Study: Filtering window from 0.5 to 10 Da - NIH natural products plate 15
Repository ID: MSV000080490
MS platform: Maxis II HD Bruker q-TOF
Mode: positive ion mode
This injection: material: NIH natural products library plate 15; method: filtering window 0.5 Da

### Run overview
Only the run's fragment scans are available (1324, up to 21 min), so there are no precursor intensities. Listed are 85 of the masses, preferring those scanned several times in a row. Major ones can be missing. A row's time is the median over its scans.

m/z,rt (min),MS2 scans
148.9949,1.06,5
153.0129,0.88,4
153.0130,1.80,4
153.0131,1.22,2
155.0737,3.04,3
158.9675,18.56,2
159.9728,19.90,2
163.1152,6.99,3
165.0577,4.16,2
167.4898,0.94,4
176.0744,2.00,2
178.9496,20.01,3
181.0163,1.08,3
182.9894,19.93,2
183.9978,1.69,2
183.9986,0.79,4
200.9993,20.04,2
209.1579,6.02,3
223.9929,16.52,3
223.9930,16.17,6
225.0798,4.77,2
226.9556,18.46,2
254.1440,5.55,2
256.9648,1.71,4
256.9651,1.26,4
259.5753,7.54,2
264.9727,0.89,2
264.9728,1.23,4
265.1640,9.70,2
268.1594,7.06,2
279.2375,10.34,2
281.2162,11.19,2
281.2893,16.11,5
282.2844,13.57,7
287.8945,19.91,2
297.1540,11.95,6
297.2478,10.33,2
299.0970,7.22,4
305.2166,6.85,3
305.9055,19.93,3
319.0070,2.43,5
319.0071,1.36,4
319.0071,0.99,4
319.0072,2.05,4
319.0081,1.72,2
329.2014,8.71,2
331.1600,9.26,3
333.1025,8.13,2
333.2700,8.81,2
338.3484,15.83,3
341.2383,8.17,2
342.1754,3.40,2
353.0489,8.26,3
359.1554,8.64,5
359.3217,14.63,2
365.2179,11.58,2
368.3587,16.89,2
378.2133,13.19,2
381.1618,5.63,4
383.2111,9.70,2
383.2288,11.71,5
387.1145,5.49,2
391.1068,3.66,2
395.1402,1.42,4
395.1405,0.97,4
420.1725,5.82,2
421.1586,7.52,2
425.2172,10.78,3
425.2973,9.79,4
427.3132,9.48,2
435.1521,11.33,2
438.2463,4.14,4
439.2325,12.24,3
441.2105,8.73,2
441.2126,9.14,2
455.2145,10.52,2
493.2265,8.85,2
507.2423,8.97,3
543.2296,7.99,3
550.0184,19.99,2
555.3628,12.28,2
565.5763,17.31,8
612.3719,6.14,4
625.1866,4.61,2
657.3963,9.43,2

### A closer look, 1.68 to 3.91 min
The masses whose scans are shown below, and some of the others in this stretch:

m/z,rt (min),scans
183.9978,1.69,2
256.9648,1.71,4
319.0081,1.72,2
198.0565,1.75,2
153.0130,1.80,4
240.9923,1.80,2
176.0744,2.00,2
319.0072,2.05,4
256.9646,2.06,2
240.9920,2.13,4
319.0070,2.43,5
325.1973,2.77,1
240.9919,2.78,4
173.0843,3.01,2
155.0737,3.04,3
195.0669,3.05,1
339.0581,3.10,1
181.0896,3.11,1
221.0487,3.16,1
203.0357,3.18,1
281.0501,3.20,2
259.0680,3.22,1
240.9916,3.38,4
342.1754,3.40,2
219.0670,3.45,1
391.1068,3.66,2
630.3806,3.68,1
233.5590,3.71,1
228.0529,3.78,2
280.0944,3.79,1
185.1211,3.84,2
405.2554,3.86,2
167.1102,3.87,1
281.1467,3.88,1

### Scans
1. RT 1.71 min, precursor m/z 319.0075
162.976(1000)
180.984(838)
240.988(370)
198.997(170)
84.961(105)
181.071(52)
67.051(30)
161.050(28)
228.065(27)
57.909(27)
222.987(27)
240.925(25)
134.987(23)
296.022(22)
Reads as inorganic or metal-containing ion. Confidence 0.80.

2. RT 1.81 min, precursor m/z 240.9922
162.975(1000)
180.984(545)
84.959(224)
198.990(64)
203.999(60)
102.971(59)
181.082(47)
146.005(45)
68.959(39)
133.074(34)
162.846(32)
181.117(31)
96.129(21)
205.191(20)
Reads as inorganic or metal-containing ion. Confidence 0.80.

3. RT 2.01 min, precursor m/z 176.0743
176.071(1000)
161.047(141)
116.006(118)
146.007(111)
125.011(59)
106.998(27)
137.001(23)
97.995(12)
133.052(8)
Ion C10H10NO2+, likely [M+H]+ of C10H9NO2; structure open.

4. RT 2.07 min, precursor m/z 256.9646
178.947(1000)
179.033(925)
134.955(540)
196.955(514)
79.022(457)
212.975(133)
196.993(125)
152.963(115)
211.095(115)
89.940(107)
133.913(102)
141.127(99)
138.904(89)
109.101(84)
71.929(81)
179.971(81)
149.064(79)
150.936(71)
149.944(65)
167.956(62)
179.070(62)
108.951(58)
Reads as inorganic or metal-containing ion. Confidence 0.80.

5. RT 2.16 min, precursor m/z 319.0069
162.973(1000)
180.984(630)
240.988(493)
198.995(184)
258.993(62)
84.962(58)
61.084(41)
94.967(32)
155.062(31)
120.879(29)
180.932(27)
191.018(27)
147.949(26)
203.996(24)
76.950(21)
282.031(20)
Reads as inorganic or metal-containing ion. Confidence 0.80.

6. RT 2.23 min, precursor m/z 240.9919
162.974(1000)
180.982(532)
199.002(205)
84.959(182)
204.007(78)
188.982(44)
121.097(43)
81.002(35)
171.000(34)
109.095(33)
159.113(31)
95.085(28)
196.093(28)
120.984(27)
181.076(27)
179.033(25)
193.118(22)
Reads as inorganic or metal-containing ion. Confidence 0.80.

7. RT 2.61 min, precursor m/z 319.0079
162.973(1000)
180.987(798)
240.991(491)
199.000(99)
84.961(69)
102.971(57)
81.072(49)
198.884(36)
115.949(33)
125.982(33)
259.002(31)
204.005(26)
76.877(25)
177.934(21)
Reads as inorganic or metal-containing ion. Confidence 0.80.

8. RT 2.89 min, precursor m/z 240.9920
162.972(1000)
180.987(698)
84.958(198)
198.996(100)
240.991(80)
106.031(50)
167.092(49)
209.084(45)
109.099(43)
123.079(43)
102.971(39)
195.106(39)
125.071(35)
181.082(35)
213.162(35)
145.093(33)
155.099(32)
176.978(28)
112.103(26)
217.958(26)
Reads as inorganic or metal-containing ion. Confidence 0.80.

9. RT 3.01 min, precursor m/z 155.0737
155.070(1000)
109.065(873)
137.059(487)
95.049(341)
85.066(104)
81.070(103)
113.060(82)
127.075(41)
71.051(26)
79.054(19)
Ion C8H11O3+, likely [M+H]+ of C8H10O3; structure open. Confidence 0.78.
Peaks:
- 155.070: C8H11O3+ precursor
- 137.059: C8H9O2+ loss of H2O
- 127.075: C7H11O2+ loss of CO
- 113.060: C6H9O2+ loss of C2H2O
- 109.065: C7H9O+ loss of CH2O2
- 95.049: C6H7O+ loss of C2H4O2
- 85.066: C5H9O+ loss of C3H2O2
- 81.070: C6H9+ loss of C2H2O3

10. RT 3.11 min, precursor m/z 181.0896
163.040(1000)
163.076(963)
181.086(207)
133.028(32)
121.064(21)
Ion C10H13O3+, likely [M+H]+ of C10H12O3; structure open.

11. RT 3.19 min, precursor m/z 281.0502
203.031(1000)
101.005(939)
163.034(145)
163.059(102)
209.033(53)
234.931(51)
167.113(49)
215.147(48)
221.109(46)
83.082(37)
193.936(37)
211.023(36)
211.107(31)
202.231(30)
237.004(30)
Formula candidates: C13H14ClN2OS+, score 0.20. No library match.

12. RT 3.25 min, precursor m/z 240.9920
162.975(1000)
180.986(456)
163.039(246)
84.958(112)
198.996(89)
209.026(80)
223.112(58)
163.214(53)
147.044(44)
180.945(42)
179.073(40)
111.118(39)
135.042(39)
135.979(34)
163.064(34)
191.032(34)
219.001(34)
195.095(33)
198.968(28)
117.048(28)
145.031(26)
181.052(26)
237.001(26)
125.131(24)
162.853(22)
Reads as inorganic or metal-containing ion. Confidence 0.80.

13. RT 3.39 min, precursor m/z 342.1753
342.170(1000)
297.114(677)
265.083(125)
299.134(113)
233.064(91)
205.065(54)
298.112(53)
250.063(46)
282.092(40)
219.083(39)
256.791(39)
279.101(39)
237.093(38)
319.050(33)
Formula candidates: C20H25ClN3+, score 0.83; C17H28NO4S+, score 0.10. If right, neutral C20H24ClN3, [M+H]+. Assuming C20H25ClN3+: fragments: 299.134 C18H20ClN2+, 298.112 C17H17ClN3+, 297.114 C18H18ClN2+. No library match.

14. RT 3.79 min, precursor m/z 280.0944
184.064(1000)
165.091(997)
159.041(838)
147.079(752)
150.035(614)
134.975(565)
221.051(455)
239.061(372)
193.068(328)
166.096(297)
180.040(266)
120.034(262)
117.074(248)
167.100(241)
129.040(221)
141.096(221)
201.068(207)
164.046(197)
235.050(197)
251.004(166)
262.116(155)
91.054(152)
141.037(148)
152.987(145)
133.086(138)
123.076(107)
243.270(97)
Formula candidates: C12H14N3O5+, score 0.60. If right, neutral C12H13N3O5, [M+H]+. Assuming C12H14N3O5+: assigned ions: 180.040 C7H6N3O3+, 165.091 C10H13O2+, 164.046 C7H6N3O2+, 159.041 C5H7N2O4+, 91.054 C7H7+. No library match.

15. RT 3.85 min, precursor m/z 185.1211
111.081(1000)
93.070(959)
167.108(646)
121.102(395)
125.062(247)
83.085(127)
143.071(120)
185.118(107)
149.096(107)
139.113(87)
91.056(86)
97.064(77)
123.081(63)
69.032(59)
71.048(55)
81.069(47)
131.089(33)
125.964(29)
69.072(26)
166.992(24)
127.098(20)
Ion C10H17O3+, likely [M+H]+ of C10H16O3; structure open. Confidence 0.83.
Peaks:
- 185.118: C10H17O3+ precursor
- 167.108: C10H15O2+ loss of H2O
- 149.096: C10H13O+ loss of 2 H2O
- 143.071: C7H11O3+ loss of C3H6
- 139.113: C9H15O+ loss of CH2O2
- 123.081: C8H11O+ loss of C2H6O2
- 121.102: C9H13+ loss of CH2O2 + H2O
- 111.081: C7H11O+ loss of C3H6O2
- 97.064: C6H9O+ loss of C4H8O2
- 93.070: C7H9+ loss of C3H8O3
- 83.085: C6H11+
- 81.069: C6H9+
- 71.048: C4H7O+

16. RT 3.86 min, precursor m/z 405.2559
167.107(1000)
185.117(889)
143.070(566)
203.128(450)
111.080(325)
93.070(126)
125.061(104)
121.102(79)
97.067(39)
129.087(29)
Small ions: 121.102 C9H13+, 93.070 C7H9+. Formula candidates: C18H37N4O4S+, score 0.10. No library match.

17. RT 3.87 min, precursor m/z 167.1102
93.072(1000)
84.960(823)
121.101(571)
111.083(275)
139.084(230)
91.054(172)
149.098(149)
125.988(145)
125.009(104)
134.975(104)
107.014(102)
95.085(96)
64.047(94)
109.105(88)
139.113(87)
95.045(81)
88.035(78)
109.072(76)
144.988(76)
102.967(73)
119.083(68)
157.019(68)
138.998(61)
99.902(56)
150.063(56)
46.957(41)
Appears at about the same time as scan 15, and the two masses fit one molecule, C10H16O3, as [M+H]+ there and [M+H-H2O]+ here. From this scan alone: Precursor loses H2O to 149.098. No confident formula. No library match.

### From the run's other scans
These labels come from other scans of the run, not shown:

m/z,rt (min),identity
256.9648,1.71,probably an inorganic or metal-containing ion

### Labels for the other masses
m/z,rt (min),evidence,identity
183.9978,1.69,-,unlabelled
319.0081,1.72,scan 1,probably an inorganic or metal-containing ion
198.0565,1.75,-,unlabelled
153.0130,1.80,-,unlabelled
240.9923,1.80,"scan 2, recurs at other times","probably an inorganic or metal-containing ion (perhaps background, or a peak's tail)"
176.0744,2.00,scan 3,probably C10H9NO2 [M+H]+
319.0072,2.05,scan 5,probably an inorganic or metal-containing ion
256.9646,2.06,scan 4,probably an inorganic or metal-containing ion
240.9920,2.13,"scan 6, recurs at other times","probably an inorganic or metal-containing ion (perhaps background, or a peak's tail)"
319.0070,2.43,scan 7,probably an inorganic or metal-containing ion
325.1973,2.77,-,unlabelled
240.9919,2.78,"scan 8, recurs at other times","probably an inorganic or metal-containing ion (perhaps background, or a peak's tail)"
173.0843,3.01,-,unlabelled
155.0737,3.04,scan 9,probably C8H10O3 [M+H]+
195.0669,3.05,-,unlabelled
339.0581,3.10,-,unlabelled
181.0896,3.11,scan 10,probably C10H12O3 [M+H]+
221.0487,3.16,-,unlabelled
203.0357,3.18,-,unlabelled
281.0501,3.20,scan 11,unlabelled
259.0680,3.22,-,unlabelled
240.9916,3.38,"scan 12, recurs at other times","probably an inorganic or metal-containing ion (perhaps background, or a peak's tail)"
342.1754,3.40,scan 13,unlabelled
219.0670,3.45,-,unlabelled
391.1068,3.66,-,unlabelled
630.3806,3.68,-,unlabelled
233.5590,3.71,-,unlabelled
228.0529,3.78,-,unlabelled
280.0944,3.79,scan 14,unlabelled
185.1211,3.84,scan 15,probably C10H16O3 [M+H]+
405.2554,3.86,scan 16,unlabelled
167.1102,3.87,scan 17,unlabelled
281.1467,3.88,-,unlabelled